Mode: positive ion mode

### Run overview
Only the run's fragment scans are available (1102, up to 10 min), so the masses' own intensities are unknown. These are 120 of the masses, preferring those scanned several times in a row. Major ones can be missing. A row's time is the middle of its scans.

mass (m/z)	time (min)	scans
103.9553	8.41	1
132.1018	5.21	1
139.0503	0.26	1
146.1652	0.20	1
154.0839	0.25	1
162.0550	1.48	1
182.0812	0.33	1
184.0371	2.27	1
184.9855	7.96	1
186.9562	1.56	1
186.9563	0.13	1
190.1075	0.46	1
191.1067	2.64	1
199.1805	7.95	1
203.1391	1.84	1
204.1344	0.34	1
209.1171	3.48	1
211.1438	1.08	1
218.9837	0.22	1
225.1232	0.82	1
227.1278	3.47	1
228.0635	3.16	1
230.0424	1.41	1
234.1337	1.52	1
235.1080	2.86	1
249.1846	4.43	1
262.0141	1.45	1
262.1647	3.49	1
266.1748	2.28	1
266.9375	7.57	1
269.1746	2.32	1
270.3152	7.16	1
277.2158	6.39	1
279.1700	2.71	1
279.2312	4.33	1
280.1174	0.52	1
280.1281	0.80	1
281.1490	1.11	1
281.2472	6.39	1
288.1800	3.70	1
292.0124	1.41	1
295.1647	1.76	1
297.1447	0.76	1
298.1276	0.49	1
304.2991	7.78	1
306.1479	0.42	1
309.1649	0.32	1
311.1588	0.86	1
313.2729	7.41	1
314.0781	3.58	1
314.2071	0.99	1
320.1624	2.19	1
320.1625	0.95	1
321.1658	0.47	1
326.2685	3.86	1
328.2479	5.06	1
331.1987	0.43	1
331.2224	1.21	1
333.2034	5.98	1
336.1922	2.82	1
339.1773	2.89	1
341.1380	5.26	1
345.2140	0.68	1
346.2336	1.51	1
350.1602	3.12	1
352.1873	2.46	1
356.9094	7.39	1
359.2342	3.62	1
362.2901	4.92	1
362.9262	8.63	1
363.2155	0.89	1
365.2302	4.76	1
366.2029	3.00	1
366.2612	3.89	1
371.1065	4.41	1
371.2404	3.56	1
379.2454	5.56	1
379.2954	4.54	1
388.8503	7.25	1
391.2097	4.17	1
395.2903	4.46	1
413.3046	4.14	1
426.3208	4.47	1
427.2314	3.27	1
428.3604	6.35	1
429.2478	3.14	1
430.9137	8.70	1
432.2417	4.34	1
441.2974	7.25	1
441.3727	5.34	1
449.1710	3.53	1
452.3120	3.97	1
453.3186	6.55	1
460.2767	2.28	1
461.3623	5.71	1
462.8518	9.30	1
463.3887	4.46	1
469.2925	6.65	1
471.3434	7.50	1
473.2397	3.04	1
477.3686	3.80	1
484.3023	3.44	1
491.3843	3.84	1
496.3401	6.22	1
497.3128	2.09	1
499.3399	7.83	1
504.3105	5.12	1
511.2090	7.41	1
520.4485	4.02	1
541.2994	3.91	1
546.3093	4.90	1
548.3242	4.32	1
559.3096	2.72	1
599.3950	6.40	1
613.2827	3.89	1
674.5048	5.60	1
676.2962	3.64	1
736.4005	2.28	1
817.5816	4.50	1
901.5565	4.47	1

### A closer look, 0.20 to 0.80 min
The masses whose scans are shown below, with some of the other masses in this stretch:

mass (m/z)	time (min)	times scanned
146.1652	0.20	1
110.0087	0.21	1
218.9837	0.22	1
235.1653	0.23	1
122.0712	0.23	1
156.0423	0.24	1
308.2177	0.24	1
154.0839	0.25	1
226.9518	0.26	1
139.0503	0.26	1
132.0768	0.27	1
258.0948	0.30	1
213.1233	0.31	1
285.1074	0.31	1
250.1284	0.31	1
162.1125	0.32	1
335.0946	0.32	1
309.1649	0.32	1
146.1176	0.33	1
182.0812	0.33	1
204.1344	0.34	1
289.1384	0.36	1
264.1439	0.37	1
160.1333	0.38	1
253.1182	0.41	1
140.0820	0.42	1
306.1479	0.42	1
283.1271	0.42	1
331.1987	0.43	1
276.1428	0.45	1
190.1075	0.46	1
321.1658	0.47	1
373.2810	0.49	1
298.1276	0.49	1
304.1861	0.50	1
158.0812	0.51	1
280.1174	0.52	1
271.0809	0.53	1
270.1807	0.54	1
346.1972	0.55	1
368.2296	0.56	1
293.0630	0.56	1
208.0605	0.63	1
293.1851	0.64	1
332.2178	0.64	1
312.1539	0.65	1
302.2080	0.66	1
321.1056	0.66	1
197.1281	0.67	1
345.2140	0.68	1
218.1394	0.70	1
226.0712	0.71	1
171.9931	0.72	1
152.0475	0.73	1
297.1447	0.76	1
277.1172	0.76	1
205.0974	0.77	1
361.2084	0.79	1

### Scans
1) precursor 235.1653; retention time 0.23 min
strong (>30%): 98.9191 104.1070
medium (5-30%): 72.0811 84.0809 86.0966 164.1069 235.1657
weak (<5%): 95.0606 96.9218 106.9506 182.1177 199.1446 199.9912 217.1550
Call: Assigned product ions: 104.1070 C5H14NO+, 86.0966 C5H12N+, 84.0809 C5H10N+, 72.0811 C4H10N+. C10H23N2O4+; most likely C10H22N2O4 as [M+H]+. No structure assigned. Much of the strong signal is not assigned to this ion.

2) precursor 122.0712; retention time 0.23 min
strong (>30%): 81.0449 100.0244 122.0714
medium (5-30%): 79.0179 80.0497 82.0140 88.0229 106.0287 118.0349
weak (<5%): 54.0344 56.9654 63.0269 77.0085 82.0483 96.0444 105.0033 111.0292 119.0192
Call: Tentative composition C6H8N3+. This ion alone may not settle the call.

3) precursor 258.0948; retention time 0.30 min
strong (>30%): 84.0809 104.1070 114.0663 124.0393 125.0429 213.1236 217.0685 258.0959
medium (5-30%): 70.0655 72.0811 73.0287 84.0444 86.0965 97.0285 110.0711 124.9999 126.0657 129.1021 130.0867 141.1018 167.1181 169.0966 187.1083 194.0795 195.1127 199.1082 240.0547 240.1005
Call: Tentative composition C9H17NNaO6+. This ion alone may not settle the call. Confidence 0.77.

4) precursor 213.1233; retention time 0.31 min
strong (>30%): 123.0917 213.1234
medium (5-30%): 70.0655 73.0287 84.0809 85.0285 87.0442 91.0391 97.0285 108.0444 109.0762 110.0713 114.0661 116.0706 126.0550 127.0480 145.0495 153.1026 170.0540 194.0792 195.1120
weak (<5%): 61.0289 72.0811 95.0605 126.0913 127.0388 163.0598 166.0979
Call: Precursor loses H2O to 195.1120, C2H4O2 to 153.1026, C5H7NO3 to 84.0809. Fragments: 126.0550 C6H8NO2+, 123.0917 C7H11N2+, 87.0442 C4H7O2+, 70.0655 C4H8N+. C10H17N2O3+; most likely C10H16N2O3 as [M+H]+. No structure assigned. Confidence 0.81.
Ranked candidates for C10H16N2O3 [M+H]+:
Pro-Pro, O=C(O)C1CCCN1C(=O)C1CCCN1, p=0.45
other, p=0.55

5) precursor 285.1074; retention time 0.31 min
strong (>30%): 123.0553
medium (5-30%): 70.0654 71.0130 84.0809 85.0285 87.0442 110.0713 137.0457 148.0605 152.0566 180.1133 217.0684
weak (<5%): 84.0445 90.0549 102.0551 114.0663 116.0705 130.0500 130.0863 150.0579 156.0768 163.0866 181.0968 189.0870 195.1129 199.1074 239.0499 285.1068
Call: Precursor loses C6H10O5 to 123.0553. Fragments: 123.0553 C6H7N2O+, 85.0285 C4H5O2+, 71.0130 C3H3O2+. C12H17N2O6+; most likely C12H17N2O6 as [M]+. No structure assigned. Confidence 0.79.
Ranked candidates for C12H17N2O6 [M]+:
NC(=O)c1ccc[n+](C2OC(CO)C(O)C(O)C2O)c1 (in silico), p=0.21
other, p=0.79

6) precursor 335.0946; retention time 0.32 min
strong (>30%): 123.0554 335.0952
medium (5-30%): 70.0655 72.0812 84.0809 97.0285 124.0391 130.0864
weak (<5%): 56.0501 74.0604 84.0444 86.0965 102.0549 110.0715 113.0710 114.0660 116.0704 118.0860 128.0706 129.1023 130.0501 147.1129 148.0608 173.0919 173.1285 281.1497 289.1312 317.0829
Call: Low-mass fragments fit 130.0864 C6H12NO2+, 123.0554 C6H7N2O+, 97.0285 C5H5O2+, 84.0809 C5H10N+, 70.0655 C4H8N+. Possible markers: 84.0809 (lysine or pipecolate immonium), 70.0655 (proline immonium). Candidate ion formulas, none certain: C9H15N6O8+, score 0.17.

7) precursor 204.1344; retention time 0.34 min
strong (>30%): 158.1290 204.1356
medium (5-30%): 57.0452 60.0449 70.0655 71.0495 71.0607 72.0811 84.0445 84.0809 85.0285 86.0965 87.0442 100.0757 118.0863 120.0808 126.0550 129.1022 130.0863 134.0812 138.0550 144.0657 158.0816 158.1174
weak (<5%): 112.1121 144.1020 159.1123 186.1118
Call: Precursor loses CH3NO to 159.1123, CH2O2 to 158.1290, C2H5NO2 to 129.1022. Tentative composition C8H18N3O3+. The call may need more than this one scan. Confidence 0.67.

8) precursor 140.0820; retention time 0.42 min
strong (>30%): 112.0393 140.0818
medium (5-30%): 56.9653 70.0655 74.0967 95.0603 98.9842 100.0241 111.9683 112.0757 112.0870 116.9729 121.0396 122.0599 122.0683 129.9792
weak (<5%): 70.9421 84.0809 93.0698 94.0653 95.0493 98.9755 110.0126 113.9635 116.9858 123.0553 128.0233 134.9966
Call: Precursor loses CO to 112.0870, CH3NO to 95.0603. Fragments: 123.0553 C6H7N2O+, 112.0870 C5H10N3+, 95.0603 C5H7N2+, 84.0809 C5H10N+, 70.0655 C4H8N+. C6H10N3O+; most likely C6H9N3O as [M+H]+. No structure assigned.

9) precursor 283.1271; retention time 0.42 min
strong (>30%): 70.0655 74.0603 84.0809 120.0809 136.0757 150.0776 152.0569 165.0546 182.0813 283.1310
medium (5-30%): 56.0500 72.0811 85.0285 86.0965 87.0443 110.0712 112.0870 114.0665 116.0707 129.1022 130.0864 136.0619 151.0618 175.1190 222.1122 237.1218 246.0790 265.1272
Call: Precursor loses CH2O2 to 237.1218. Low-mass fragments fit 136.0757 C8H10NO+, 120.0809 C8H10N+, 84.0809 C5H10N+, 74.0603 C3H8NO+, 70.0655 C4H8N+. Possible markers: 136.0757 (tyrosine immonium), 120.0809 (phenylalanine immonium), 84.0809 (lysine or pipecolate immonium).

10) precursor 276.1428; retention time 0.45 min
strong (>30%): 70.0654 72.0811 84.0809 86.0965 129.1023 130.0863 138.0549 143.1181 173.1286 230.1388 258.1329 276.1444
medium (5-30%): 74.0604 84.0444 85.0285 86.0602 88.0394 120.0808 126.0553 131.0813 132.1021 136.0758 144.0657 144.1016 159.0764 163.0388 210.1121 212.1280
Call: Precursor loses H2O to 258.1329, CH2O2 to 230.1388, CH2O2 + H2O to 212.1280, C6H10O4 to 130.0863. Composition C12H22NO6+; not identified further. A better scan would help confirm this. Confidence 0.90.
Ranked candidates for C12H23NO7 [M+H-H2O]+:
CC(C)CC(NC(C=O)C(O)C(O)C(O)CO)C(=O)O, p=0.20
CC(C)CC(NCC(=O)C(O)C(O)C(O)CO)C(=O)O, p=0.05
other, p=0.75

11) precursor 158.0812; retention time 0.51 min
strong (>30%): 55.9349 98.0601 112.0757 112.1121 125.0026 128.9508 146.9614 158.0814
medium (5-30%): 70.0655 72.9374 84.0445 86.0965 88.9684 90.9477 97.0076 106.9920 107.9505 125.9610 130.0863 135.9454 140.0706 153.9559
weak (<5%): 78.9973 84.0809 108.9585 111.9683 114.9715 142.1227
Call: Precursor loses H2O to 140.0706, CH2O2 to 112.0757, C2H4O2 to 98.0601. Assigned ions: 140.0706 C7H10NO2+, 112.0757 C6H10NO+, 98.0601 C5H8NO+, 84.0445 C4H6NO+. C7H12NO3+; most likely C7H11NO3 as [M+H]+. No structure assigned.

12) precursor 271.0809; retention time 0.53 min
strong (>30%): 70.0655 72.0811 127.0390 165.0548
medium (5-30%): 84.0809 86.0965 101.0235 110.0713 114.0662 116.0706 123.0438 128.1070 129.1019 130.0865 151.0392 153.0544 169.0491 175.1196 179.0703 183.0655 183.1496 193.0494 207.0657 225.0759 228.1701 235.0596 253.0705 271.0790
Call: Precursor loses H2O to 253.0705, 2 H2O to 235.0596, CH2O2 to 225.0759, CH2O2 + H2O to 207.0657. Low-mass fragments fit 127.0390 C6H7O3+, 114.0662 C4H8N3O+, 110.0713 C5H8N3+, 84.0809 C5H10N+, 70.0655 C4H8N+. Possible markers: 84.0809 (lysine or pipecolate immonium), 70.0655 (proline immonium). Candidate ion formulas, none certain: C6H16N4O6P+, score 0.12.

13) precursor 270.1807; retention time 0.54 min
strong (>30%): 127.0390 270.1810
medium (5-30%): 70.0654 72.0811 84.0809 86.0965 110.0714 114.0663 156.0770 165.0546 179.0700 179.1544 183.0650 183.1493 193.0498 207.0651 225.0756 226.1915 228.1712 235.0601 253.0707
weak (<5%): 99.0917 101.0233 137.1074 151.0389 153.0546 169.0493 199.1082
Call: Precursor loses C2H2O to 228.1712, CO2 to 226.1915. Low-mass fragments fit 127.0390 C6H7O3+, 86.0965 C5H12N+, 84.0809 C5H10N+, 72.0811 C4H10N+, 70.0654 C4H8N+. Possible markers: 86.0965 (leucine or isoleucine immonium), 84.0809 (lysine or pipecolate immonium), 70.0654 (proline immonium).

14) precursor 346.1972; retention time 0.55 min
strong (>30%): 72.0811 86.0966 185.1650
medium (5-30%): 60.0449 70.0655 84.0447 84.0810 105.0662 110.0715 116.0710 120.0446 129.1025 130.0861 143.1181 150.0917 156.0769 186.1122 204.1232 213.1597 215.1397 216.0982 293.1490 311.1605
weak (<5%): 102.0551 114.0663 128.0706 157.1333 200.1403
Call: Precursor loses H2O + NH3 to 311.1605. Fragments: 185.1650 C10H21N2O+, 86.0966 C5H12N+, 72.0811 C4H10N+. C15H28N3O6+; most likely C15H27N3O6 as [M+H]+. No structure assigned. Confidence 0.94. Class: Polypeptides.
Ranked candidates for C15H27N3O6 [M+H]+:
Val-Leu-Asp, CC(C)CC(NC(=O)C(N)C(C)C)C(=O)NC(CC(=O)O)C(=O)O, p=0.11
Val-Ile-Asp, CCC(C)C(NC(=O)C(N)C(C)C)C(=O)NC(CC(=O)O)C(=O)O, p=0.05
Leu-Val-Asp, CC(C)CC(N)C(=O)NC(C(=O)NC(CC(=O)O)C(=O)O)C(C)C, p=0.03
other, p=0.81

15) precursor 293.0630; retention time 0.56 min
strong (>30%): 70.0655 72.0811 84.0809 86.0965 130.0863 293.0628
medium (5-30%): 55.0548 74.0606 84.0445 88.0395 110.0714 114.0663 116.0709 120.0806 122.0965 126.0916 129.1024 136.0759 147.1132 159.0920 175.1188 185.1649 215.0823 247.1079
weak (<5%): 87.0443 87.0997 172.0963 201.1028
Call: Low-mass fragments fit 130.0863 C6H12NO2+, 86.0965 C5H12N+, 84.0809 C5H10N+, 72.0811 C4H10N+, 70.0655 C4H8N+. Possible markers: 86.0965 (leucine or isoleucine immonium), 84.0809 (lysine or pipecolate immonium), 70.0655 (proline immonium).

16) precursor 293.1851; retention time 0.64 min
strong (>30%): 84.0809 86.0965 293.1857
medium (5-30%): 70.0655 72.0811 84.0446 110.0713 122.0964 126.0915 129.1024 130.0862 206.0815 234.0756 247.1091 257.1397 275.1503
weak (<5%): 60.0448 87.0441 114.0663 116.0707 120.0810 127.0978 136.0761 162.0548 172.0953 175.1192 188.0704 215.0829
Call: Low-mass fragments fit 122.0964 C8H12N+, 86.0965 C5H12N+, 84.0809 C5H10N+, 72.0811 C4H10N+, 70.0655 C4H8N+. Possible markers: 86.0965 (leucine or isoleucine immonium), 84.0809 (lysine or pipecolate immonium), 70.0655 (proline immonium).

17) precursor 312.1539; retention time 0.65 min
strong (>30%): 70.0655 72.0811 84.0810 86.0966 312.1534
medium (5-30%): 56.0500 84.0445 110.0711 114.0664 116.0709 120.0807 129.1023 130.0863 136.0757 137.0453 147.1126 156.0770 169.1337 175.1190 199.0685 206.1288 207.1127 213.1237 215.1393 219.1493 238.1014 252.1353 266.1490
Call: C12H23N3NaO5+; most likely C12H23N3O5 as [M+Na]+. No structure assigned. This ion alone may not settle the call. Confidence 0.74.

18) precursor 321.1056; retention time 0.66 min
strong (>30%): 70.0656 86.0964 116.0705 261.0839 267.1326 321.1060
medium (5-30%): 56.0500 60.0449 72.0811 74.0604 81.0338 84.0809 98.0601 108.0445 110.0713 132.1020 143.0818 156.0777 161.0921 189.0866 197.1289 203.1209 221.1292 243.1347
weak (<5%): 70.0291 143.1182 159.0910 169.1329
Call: Precursor loses C2H4O2 to 261.0839. Low-mass fragments fit 161.0921 C6H13N2O3+, 143.0818 C6H11N2O2+, 116.0705 C5H10NO2+, 86.0964 C5H12N+, 70.0656 C4H8N+. Possible markers: 86.0964 (leucine or isoleucine immonium), 70.0656 (proline immonium).

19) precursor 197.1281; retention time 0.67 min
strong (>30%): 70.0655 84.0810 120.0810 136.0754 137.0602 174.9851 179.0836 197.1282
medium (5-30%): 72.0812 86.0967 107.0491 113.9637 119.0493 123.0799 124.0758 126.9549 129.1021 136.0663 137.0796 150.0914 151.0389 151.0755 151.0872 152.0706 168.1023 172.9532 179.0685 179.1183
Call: Precursor loses H2O to 179.1183, C2H7N to 152.0706, C2H6O to 151.0872. Fragments: 136.0754 C8H10NO+, 120.0810 C8H10N+, 84.0810 C5H10N+. C10H17N2O2+; most likely C10H13NO2 as [M+NH4]+. No structure assigned. Confidence 0.73.
Ranked candidates for C10H13NO2 [M+NH4]+:
Methyl l-phenylalaninate, COC(=O)C(N)Cc1ccccc1, p=0.07
N-Methylphenylalanine, CNC(Cc1ccccc1)C(=O)O, p=0.07
other, p=0.86

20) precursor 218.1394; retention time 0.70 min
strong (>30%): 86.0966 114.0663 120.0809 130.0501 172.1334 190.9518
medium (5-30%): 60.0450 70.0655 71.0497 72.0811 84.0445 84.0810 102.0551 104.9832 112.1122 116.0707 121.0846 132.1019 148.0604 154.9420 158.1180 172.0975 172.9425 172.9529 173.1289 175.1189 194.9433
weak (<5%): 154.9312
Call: Precursor loses CH2O2 to 172.1334, C2H4O2 to 158.1180, C5H8O4 to 86.0966, C6H10O4 to 72.0811. Tentative composition C10H20NO4+. Confidence 0.54.

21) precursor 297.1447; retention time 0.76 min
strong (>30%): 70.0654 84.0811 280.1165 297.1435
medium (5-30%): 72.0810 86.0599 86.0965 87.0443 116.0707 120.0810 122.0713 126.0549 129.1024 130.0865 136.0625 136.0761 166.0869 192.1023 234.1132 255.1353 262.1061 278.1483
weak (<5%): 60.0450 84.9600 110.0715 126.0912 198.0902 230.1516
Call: Precursor loses C2H2O to 255.1353. Assigned product ions: 234.1132 C13H16NO3+, 120.0810 C8H10N+, 84.0811 C5H10N+, 70.0654 C4H8N+. Tentative composition C14H21N2O5+. Confidence 0.62.

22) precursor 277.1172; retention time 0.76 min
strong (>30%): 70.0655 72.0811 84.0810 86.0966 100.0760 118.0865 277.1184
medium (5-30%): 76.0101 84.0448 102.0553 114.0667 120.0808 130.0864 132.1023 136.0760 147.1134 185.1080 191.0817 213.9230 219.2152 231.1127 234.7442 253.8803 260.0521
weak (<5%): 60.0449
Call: Precursor loses CH2O2 to 231.1127. C14H17N2O4+; most likely C14H16N2O4 as [M+H]+. No structure assigned. Confidence 0.72.

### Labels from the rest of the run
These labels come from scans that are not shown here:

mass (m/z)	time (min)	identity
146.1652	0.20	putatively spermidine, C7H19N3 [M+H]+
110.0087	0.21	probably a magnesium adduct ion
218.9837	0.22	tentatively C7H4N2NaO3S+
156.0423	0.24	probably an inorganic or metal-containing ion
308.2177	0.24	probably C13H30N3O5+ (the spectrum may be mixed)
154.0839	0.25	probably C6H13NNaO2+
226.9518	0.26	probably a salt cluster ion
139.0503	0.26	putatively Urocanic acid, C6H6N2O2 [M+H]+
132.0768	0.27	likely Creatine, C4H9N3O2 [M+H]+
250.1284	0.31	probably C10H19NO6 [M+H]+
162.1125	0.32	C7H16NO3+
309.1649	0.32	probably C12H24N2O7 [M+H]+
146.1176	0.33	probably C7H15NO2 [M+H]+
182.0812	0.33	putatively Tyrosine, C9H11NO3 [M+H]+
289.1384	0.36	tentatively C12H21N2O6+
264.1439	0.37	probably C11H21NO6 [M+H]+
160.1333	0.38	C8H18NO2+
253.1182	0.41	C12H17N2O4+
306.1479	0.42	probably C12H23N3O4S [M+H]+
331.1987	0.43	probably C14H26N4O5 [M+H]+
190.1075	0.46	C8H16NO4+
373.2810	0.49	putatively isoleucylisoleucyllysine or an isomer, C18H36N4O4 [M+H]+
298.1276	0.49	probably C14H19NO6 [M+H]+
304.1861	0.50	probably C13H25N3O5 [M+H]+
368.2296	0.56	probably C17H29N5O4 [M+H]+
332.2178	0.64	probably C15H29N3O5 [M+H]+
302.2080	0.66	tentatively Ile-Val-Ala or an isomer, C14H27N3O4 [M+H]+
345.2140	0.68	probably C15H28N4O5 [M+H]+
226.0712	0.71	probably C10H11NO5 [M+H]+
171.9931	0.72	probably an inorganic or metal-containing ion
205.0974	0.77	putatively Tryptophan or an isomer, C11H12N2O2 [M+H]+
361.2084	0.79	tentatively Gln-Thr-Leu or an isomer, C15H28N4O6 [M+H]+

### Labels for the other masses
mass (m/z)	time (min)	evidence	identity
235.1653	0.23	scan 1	probably C10H22N2O4 [M+H]+ (the spectrum may be mixed)
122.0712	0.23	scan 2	tentatively C6H8N3+
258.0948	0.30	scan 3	tentatively C9H17NNaO6+
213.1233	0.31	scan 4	probably C10H16N2O3 [M+H]+
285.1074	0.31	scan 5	probably C12H17N2O6 [M]+
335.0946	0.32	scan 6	unassigned
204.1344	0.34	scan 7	tentatively C8H18N3O3+
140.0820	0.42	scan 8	probably C6H9N3O [M+H]+
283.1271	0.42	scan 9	unassigned
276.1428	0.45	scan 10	probably C12H22NO6+
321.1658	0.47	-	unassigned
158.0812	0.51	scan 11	probably C7H11NO3 [M+H]+
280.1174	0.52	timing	probably [M+H-H2O]+ of the molecule that gives 298.1276 (C14H19NO6)
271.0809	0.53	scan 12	unassigned
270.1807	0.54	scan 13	unassigned
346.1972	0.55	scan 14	probably C15H27N3O6 [M+H]+
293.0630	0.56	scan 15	unassigned
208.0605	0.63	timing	probably [M+H-H2O]+ of the molecule that gives 226.0712 (C10H11NO5)
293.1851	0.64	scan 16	unassigned
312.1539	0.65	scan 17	probably C12H23N3O5 [M+Na]+
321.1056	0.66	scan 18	unassigned
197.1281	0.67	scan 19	probably C10H13NO2 [M+NH4]+
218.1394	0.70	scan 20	tentatively C10H20NO4+
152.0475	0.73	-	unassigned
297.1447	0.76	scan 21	tentatively C14H21N2O5+
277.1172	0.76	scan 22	probably C14H16N2O4 [M+H]+

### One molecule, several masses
- At 0.49 min, 2 masses probably come from one molecule, C14H19NO6: 298.1276 [M+H]+ and 280.1174 [M+H-H2O]+.
- At 0.71 min, 2 masses probably come from one molecule, C10H11NO5: 226.0712 [M+H]+ and 208.0605 [M+H-H2O]+.